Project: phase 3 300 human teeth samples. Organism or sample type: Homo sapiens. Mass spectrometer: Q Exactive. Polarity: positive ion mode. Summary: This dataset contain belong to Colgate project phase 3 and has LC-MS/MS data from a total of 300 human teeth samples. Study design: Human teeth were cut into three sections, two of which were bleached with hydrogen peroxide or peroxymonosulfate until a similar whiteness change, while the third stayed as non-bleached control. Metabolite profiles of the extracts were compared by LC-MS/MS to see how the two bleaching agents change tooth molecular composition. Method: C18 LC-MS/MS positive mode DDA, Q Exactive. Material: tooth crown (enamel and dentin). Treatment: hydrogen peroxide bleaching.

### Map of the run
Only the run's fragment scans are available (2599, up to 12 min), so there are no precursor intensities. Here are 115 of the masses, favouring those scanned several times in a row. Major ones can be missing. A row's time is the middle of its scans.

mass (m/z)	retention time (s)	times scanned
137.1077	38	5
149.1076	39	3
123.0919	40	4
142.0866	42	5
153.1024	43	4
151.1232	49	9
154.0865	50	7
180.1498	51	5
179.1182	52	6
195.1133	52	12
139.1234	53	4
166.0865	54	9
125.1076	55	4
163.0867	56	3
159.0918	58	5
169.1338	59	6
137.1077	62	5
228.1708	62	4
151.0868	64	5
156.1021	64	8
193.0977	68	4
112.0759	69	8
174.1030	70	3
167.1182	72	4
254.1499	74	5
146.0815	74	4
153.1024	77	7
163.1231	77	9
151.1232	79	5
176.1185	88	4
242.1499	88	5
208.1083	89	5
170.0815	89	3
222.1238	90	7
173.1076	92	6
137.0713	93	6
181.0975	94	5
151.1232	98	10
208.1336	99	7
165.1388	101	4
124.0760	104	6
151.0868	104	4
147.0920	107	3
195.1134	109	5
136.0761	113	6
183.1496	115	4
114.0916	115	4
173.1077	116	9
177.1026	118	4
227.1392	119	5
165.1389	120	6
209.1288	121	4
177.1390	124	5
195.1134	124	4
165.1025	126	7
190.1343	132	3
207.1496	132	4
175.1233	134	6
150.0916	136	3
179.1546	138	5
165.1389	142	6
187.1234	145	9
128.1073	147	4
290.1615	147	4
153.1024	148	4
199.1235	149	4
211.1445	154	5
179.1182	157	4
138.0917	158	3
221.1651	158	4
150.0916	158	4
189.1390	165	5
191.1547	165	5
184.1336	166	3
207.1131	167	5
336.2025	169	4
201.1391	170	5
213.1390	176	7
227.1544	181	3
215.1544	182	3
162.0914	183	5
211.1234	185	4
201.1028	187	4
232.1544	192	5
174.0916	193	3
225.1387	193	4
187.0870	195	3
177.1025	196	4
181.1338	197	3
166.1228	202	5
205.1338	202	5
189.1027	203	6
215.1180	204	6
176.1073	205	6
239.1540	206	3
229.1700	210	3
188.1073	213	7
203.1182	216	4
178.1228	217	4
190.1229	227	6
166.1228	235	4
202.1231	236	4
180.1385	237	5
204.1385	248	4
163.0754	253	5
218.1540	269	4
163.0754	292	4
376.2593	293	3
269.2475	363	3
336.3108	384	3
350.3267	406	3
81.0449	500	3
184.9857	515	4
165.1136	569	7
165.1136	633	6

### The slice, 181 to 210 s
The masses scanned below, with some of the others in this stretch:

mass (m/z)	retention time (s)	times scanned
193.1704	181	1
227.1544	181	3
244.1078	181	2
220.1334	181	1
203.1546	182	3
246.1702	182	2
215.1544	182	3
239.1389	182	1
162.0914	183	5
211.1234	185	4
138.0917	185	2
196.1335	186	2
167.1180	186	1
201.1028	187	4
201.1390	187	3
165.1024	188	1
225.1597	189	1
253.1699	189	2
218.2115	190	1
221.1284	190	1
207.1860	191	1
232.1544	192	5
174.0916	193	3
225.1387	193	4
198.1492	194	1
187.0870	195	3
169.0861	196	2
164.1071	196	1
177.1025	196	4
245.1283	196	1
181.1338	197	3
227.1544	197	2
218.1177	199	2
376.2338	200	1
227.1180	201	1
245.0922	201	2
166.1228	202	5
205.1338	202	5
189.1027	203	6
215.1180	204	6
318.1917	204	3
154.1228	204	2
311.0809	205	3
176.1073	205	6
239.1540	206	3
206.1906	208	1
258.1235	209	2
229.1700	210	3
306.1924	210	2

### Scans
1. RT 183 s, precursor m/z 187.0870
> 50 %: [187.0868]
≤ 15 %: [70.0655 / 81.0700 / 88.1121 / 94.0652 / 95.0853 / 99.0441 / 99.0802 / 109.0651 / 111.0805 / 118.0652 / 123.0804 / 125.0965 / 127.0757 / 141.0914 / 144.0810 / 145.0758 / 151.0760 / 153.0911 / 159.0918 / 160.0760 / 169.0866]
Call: Likely formula C11H10N2O ([M+H]+, ion C11H11N2O+). This scan alone may not settle the call.
Assigned peaks:
- 94.0652 C6H8N+ (C5H3NO lost)
- 109.0651 C7H9O+ (C4H2N2 lost)
- 118.0652 C8H8N+ (C3H3NO lost)
- 144.0810 C10H10N+ (HNCO lost)
- 145.0758 C9H9N2+ (C2H2O lost)
- 159.0918 C10H11N2+ (CO lost)
- 160.0760 C10H10NO+ (HCN lost)
- 187.0868 C11H11N2O+ (precursor)

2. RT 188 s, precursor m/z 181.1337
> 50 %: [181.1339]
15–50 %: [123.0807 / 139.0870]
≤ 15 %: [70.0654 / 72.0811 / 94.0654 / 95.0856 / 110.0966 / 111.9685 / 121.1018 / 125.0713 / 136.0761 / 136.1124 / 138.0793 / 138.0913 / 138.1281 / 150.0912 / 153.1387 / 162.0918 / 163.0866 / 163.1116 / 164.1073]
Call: Composition C10H17N2O+; not identified further.
Assigned peaks:
- 70.0654 C4H8N+
- 72.0811 C4H10N+
- 94.0654 C6H8N+ (C4H9NO lost)
- 95.0856 C7H11+ (C3H6N2O lost)
- 110.0966 C7H12N+ (C3H5NO lost)
- 121.1018 C9H13+ (CH4N2O lost)
- 123.0807 C8H11O+ (C2H6N2 lost)
- 125.0713 C6H9N2O+ (C4H8 lost)
- 136.0761 C8H10NO+ (C2H7N lost)
- 136.1124 C9H14N+ (CH3NO lost)
- 138.0913 C8H12NO+ (C2H5N lost)
- 138.1281 C9H16N+ (HNCO lost)
- 139.0870 C7H11N2O+ (C3H6 lost)
- 150.0912 C9H12NO+ (CH5N lost)
- 153.1387 C9H17N2+ (CO lost)
- 164.1073 C10H14NO+ (NH3 lost)
- 181.1339 C10H17N2O+ (precursor)

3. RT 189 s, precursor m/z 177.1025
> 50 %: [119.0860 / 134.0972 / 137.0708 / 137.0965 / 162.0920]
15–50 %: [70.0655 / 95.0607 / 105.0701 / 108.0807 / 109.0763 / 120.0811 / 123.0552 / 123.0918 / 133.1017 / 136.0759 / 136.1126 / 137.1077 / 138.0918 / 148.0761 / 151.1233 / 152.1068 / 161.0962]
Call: Best ion formula, uncertain: C10H13N2O+.
Assigned peaks:
- 70.0655 C4H8N+
- 95.0607 C5H7N2+ (C5H6O lost)
- 105.0701 C8H9+ (C2H4N2O lost)
- 108.0807 C7H10N+ (C3H3NO lost)
- 109.0763 C6H9N2+ (C4H4O lost)
- 119.0860 C9H11+ (CH2N2O lost)
- 120.0811 C8H10N+ (C2H3NO lost)
- 123.0552 C6H7N2O+ (C4H6 lost)
- 123.0918 C7H11N2+ (C3H2O lost)
- 134.0972 C9H12N+ (HNCO lost)
- 136.0759 C8H10NO+ (C2H3N lost)
- 137.0708 C7H9N2O+ (C3H4 lost)
- 137.0965 C9H13O+ (CN2 lost)
- 138.0918 C8H12NO+ (C2HN lost)
- 148.0761 C9H10NO+ (CH3N lost)

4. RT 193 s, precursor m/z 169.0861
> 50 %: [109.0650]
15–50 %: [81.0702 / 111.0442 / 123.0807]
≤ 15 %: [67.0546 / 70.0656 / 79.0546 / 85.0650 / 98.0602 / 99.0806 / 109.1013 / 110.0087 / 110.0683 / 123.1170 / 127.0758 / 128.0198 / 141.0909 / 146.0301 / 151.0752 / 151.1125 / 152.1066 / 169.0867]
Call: Composition C9H13O3+; not identified further.
Assigned peaks:
- 67.0546 C5H7+
- 79.0546 C6H7+ (C3H6O3 lost)
- 81.0702 C6H9+ (C3H4O3 lost)
- 99.0806 C6H11O+ (C3H2O2 lost)
- 109.0650 C7H9O+ (C2H4O2 lost)
- 111.0442 C6H7O2+ (C3H6O lost)
- 123.0807 C8H11O+ (CH2O2 lost)
- 127.0758 C7H11O2+ (C2H2O lost)
- 151.0752 C9H11O2+ (H2O lost)
- 169.0867 C9H13O3+ (precursor)

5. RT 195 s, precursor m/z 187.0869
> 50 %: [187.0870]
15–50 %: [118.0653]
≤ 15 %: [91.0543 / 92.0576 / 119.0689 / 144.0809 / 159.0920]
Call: Likely formula C11H10N2O ([M+H]+, ion C11H11N2O+).
Assigned peaks:
- 91.0543 C7H7+ (C4H4N2O lost)
- 118.0653 C8H8N+ (C3H3NO lost)
- 144.0809 C10H10N+ (HNCO lost)
- 159.0920 C10H11N2+ (CO lost)
- 187.0870 C11H11N2O+ (precursor)
Ranked candidates for C11H10N2O [M+H]+:
- 4-benzylidene-2-methyl-1H-imidazol-5-one, CC1=NC(=Cc2ccccc2)C(=O)N1 0.28
- something else 0.72

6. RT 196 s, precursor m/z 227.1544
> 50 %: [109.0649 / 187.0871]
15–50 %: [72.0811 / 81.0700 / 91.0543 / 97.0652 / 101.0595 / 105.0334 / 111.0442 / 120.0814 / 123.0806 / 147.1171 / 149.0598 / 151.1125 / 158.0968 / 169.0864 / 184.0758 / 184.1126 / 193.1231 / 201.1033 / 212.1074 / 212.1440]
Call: Best ion formula, uncertain: C15H19N2+. This scan alone may not settle the call. Much of the strong signal is not assigned to this ion.

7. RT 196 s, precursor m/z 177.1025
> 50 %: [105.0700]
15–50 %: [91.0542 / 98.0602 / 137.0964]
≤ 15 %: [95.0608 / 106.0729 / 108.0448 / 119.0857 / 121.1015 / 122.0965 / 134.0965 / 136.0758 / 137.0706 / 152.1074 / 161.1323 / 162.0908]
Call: Composition C10H13N2O+; not identified further.
Assigned peaks:
- 91.0542 C7H7+ (C3H6N2O lost)
- 95.0608 C5H7N2+ (C5H6O lost)
- 98.0602 C5H8NO+ (C5H5N lost)
- 105.0700 C8H9+ (C2H4N2O lost)
- 108.0448 C6H6NO+ (C4H7N lost)
- 119.0857 C9H11+ (CH2N2O lost)
- 121.1015 C9H13+ (CN2O lost)
- 122.0965 C8H12N+ (C2HNO lost)
- 134.0965 C9H12N+ (HNCO lost)
- 136.0758 C8H10NO+ (C2H3N lost)
- 137.0706 C7H9N2O+ (C3H4 lost)
- 137.0964 C9H13O+ (CN2 lost)

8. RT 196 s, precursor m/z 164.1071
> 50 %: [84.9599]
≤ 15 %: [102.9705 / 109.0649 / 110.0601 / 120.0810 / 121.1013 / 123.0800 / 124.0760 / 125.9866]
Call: Best ion formula, uncertain: C10H14NO+. May be an in-source fragment. Much of the strong signal is not assigned to this ion.

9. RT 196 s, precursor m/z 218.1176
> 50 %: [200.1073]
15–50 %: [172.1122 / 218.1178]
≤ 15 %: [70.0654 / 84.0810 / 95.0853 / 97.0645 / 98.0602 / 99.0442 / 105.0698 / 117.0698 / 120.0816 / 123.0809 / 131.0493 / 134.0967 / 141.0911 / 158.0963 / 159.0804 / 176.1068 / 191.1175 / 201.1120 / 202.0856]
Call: Likely formula C13H15NO2 ([M+H]+, ion C13H16NO2+).
Assigned peaks:
- 70.0654 C4H8N+
- 84.0810 C5H10N+
- 95.0853 C7H11+
- 97.0645 C6H9O+
- 98.0602 C5H8NO+
- 99.0442 C5H7O2+
- 105.0698 C8H9+
- 117.0698 C9H9+
- 120.0816 C8H10N+ (C5H6O2 lost)
- 123.0809 C8H11O+ (C5H5NO lost)
- 131.0493 C9H7O+ (C4H9NO lost)
- 134.0967 C9H12N+ (C4H4O2 lost)
- 141.0911 C8H13O2+ (C5H3N lost)
- 158.0963 C11H12N+ (C2H4O2 lost)
- 159.0804 C11H11O+ (C2H5NO lost)
- 172.1122 C12H14N+ (CH2O2 lost)
- 176.1068 C11H14NO+ (C2H2O lost)
- 200.1073 C13H14NO+ (H2O lost)
- 218.1178 C13H16NO2+ (precursor)

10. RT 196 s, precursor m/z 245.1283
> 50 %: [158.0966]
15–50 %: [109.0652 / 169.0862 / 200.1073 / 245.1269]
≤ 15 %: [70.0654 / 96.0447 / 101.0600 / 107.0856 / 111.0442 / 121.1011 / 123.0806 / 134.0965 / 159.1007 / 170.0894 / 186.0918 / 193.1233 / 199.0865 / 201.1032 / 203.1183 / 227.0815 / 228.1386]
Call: Best ion formula, uncertain: C14H17N2O2+. Another ion of the same compound would help confirm this.
Assigned peaks:
- 70.0654 C4H8N+
- 96.0447 C5H6NO+
- 109.0652 C7H9O+
- 111.0442 C6H7O2+
- 121.1011 C9H13+
- 123.0806 C8H11O+
- 158.0966 C11H12N+ (C3H5NO2 lost)
- 186.0918 C12H12NO+ (C2H5NO lost)
- 199.0865 C12H11N2O+ (C2H6O lost)
- 200.1073 C13H14NO+ (CH3NO lost)
- 203.1183 C12H15N2O+ (C2H2O lost)
- 245.1269 C14H17N2O2+ (precursor)

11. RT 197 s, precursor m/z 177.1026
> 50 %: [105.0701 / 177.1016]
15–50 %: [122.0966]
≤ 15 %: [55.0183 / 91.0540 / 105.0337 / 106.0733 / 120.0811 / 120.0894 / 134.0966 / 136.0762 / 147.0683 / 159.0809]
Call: Composition C10H13N2O+; not identified further.
Assigned peaks:
- 91.0540 C7H7+ (C3H6N2O lost)
- 105.0701 C8H9+ (C2H4N2O lost)
- 122.0966 C8H12N+ (C2HNO lost)
- 134.0966 C9H12N+ (HNCO lost)
- 136.0762 C8H10NO+ (C2H3N lost)
- 177.1016 C10H13N2O+ (precursor)

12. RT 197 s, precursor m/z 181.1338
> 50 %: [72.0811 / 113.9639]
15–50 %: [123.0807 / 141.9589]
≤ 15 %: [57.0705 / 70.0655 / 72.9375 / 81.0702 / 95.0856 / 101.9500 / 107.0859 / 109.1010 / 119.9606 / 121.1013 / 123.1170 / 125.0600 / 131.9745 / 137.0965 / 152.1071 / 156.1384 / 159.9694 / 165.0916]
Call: Likely formula C10H16N2O ([M+H]+, ion C10H17N2O+).
Assigned peaks:
- 57.0705 C4H9+
- 72.0811 C4H10N+
- 95.0856 C7H11+ (C3H6N2O lost)
- 123.0807 C8H11O+ (C2H6N2 lost)
- 137.0965 C9H13O+ (CH4N2 lost)
- 152.1071 C9H14NO+ (CH3N lost)

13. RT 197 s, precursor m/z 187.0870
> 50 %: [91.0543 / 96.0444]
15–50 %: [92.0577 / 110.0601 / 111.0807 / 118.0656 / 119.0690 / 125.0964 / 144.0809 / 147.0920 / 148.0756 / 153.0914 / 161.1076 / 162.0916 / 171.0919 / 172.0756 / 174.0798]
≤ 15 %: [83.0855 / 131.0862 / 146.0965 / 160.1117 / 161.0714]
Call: Best ion formula, uncertain: C11H11N2O+. This scan alone may not settle the call.
Assigned peaks:
- 91.0543 C7H7+ (C4H4N2O lost)
- 96.0444 C5H6NO+ (C6H5N lost)
- 110.0601 C6H8NO+ (C5H3N lost)
- 118.0656 C8H8N+ (C3H3NO lost)
- 131.0862 C10H11+ (CN2O lost)
- 144.0809 C10H10N+ (HNCO lost)
- 148.0756 C9H10NO+ (C2HN lost)
- 161.0714 C9H9N2O+ (C2H2 lost)
- 174.0798 C10H10N2O+•
Ranked candidates for C11H10N2O [M+H]+:
- Amphenidone, Nc1cccc(-n2ccccc2=O)c1 0.15
- something else 0.85

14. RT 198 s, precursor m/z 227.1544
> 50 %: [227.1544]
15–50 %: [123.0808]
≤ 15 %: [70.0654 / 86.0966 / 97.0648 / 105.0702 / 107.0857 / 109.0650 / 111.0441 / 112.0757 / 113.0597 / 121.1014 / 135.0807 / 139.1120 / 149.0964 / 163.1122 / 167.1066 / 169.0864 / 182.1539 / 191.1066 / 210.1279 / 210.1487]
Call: Likely formula C15H18N2 ([M+H]+, ion C15H19N2+).

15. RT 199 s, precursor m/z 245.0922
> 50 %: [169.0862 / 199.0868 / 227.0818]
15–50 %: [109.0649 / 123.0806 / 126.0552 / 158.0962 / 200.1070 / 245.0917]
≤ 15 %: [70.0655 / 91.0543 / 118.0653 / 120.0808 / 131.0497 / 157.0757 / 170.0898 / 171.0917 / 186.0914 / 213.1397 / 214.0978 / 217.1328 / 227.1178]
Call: Likely formula C13H12N2O3 ([M+H]+, ion C13H13N2O3+).
Assigned peaks:
- 70.0655 C4H8N+
- 91.0543 C7H7+
- 109.0649 C7H9O+
- 118.0653 C8H8N+
- 120.0808 C8H10N+
- 126.0552 C6H8NO2+
- 131.0497 C9H7O+
- 157.0757 C10H9N2+ (C3H4O3 lost)
- 158.0962 C11H12N+ (C2HNO3 lost)
- 186.0914 C12H12NO+ (CHNO2 lost)
- 199.0868 C12H11N2O+ (CH2O2 lost)
- 227.0818 C13H11N2O2+ (H2O lost)
- 245.0917 C13H13N2O3+ (precursor)

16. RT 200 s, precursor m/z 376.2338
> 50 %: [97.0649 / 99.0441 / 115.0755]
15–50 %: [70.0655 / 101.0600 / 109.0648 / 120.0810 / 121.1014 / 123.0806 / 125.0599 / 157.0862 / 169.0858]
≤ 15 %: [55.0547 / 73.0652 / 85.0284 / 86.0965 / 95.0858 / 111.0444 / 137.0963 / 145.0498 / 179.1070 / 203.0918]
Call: Composition C18H34NO7+; not identified further.
Assigned peaks:
- 55.0547 C4H7+
- 73.0652 C4H9O+
- 85.0284 C4H5O2+
- 95.0858 C7H11+
- 97.0649 C6H9O+
- 99.0441 C5H7O2+
- 101.0600 C5H9O2+
- 109.0648 C7H9O+
- 111.0444 C6H7O2+
- 115.0755 C6H11O2+
- 121.1014 C9H13+
- 123.0806 C8H11O+
- 125.0599 C7H9O2+
- 137.0963 C9H13O+
- 145.0498 C6H9O4+
- 157.0862 C8H13O3+
- 169.0858 C9H13O3+
- 179.1070 C11H15O2+
- 203.0918 C9H15O5+

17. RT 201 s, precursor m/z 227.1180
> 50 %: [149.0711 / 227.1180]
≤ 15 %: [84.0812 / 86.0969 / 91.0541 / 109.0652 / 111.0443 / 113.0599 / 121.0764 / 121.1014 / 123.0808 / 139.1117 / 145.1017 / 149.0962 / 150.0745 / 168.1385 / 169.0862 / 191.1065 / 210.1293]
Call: Composition C14H15N2O+; not identified further.
Assigned peaks:
- 109.0652 C7H9O+
- 121.0764 C7H9N2+
- 123.0808 C8H11O+
- 149.0711 C8H9N2O+ (C6H6 lost)
- 149.0962 C10H13O+ (C4H2N2 lost)
- 227.1180 C14H15N2O+ (precursor)

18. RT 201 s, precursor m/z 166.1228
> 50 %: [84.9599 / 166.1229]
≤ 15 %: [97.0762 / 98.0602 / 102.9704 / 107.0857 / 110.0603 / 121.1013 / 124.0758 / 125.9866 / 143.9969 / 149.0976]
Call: Best ion formula, uncertain: C10H16NO+. Much of the strong signal is not assigned to this ion.

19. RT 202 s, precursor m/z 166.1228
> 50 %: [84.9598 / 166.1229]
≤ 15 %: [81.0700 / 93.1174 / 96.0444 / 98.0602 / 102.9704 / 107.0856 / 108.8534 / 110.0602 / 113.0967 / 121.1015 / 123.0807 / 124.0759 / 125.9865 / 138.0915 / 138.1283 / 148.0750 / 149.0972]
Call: Best ion formula, uncertain: C10H16NO+.

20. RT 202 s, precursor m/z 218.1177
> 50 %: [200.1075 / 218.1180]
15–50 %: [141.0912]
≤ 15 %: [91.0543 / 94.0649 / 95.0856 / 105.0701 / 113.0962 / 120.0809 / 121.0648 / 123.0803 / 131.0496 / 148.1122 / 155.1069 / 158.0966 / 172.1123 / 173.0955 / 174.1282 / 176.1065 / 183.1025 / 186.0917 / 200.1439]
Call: Likely formula C13H15NO2 ([M+H]+, ion C13H16NO2+).
Assigned peaks:
- 91.0543 C7H7+
- 94.0649 C6H8N+
- 95.0856 C7H11+
- 105.0701 C8H9+
- 113.0962 C7H13O+
- 120.0809 C8H10N+ (C5H6O2 lost)
- 121.0648 C8H9O+ (C5H7NO lost)
- 123.0803 C8H11O+ (C5H5NO lost)
- 131.0496 C9H7O+ (C4H9NO lost)
- 141.0912 C8H13O2+ (C5H3N lost)
- 148.1122 C10H14N+ (C3H2O2 lost)
- 158.0966 C11H12N+ (C2H4O2 lost)
- 172.1123 C12H14N+ (CH2O2 lost)
- 173.0955 C12H13O+ (CH3NO lost)
- 174.1282 C12H16N+ (CO2 lost)
- 176.1065 C11H14NO+ (C2H2O lost)
- 186.0917 C12H12NO+ (CH4O lost)
- 200.1075 C13H14NO+ (H2O lost)
- 218.1180 C13H16NO2+ (precursor)

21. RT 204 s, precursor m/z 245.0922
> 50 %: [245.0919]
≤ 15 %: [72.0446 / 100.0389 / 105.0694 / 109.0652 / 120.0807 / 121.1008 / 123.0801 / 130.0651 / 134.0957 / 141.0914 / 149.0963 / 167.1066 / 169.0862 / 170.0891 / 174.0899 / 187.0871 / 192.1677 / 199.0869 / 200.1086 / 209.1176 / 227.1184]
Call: Composition C13H13N2O3+; not identified further.

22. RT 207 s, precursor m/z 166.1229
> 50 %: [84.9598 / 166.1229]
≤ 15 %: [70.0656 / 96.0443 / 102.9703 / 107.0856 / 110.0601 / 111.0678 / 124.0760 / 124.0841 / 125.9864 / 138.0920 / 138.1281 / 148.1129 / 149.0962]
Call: Best ion formula, uncertain: C10H16NO+.

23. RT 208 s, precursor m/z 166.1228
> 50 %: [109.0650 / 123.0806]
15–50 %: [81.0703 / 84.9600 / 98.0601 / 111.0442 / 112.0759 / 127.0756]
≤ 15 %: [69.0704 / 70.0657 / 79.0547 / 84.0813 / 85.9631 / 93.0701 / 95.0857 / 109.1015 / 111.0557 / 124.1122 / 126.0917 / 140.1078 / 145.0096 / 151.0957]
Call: Composition C10H16NO+; not identified further.
Assigned peaks:
- 69.0704 C5H9+ (C5H7NO lost)
- 70.0657 C4H8N+ (C6H8O lost)
- 79.0547 C6H7+ (C4H9NO lost)
- 81.0703 C6H9+ (C4H7NO lost)
- 84.0813 C5H10N+ (C5H6O lost)
- 93.0701 C7H9+ (C3H7NO lost)
- 95.0857 C7H11+ (C3H5NO lost)
- 98.0601 C5H8NO+ (C5H8 lost)
- 109.0650 C7H9O+ (C3H7N lost)
- 109.1015 C8H13+ (C2H3NO lost)
- 112.0759 C6H10NO+ (C4H6 lost)
- 123.0806 C8H11O+ (C2H5N lost)
- 124.1122 C8H14N+ (C2H2O lost)
- 126.0917 C7H12NO+ (C3H4 lost)
- 140.1078 C8H14NO+ (C2H2 lost)

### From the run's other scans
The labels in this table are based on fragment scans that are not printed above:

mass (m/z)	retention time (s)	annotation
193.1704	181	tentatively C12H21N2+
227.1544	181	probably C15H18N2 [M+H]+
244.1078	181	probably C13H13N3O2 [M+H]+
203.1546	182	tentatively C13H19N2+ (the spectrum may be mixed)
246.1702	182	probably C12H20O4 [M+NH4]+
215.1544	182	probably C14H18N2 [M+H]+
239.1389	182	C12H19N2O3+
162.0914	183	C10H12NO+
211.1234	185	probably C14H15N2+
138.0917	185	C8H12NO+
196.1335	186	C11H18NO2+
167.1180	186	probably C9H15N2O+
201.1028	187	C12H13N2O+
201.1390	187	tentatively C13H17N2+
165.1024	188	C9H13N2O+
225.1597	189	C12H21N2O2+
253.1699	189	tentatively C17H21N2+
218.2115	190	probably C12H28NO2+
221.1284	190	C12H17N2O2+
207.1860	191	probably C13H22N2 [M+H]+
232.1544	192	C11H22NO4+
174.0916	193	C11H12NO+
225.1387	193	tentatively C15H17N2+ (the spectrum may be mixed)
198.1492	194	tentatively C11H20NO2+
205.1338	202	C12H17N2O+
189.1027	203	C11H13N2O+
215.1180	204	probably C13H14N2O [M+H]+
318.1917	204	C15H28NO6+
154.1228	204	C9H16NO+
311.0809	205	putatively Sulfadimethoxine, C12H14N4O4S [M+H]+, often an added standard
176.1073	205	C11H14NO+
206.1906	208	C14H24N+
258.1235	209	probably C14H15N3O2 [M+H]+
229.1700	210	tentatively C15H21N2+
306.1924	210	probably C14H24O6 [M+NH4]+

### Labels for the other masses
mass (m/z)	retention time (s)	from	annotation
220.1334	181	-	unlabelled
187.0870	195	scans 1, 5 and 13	probably C11H10N2O [M+H]+
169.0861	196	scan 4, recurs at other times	C9H13O3+ (perhaps background, or a peak's tail)
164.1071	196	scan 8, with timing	probably [M+H-NH3]+ of the molecule that gives 181.1338 (C10H16N2O)
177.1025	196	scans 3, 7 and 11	tentatively C10H13N2O+
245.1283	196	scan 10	tentatively C14H17N2O2+
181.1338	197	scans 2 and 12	probably C10H16N2O [M+H]+
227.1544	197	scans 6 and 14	probably C15H18N2 [M+H]+
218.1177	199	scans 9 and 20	probably C13H15NO2 [M+H]+
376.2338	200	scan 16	C18H34NO7+
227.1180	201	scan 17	C14H15N2O+
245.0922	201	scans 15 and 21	probably C13H12N2O3 [M+H]+
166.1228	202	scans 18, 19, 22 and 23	tentatively C10H16NO+ (the spectrum may be mixed)
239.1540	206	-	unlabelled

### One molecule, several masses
- At 197 s, 2 masses probably come from one molecule, C10H16N2O: 181.1338 [M+H]+ and 164.1071 [M+H-NH3]+.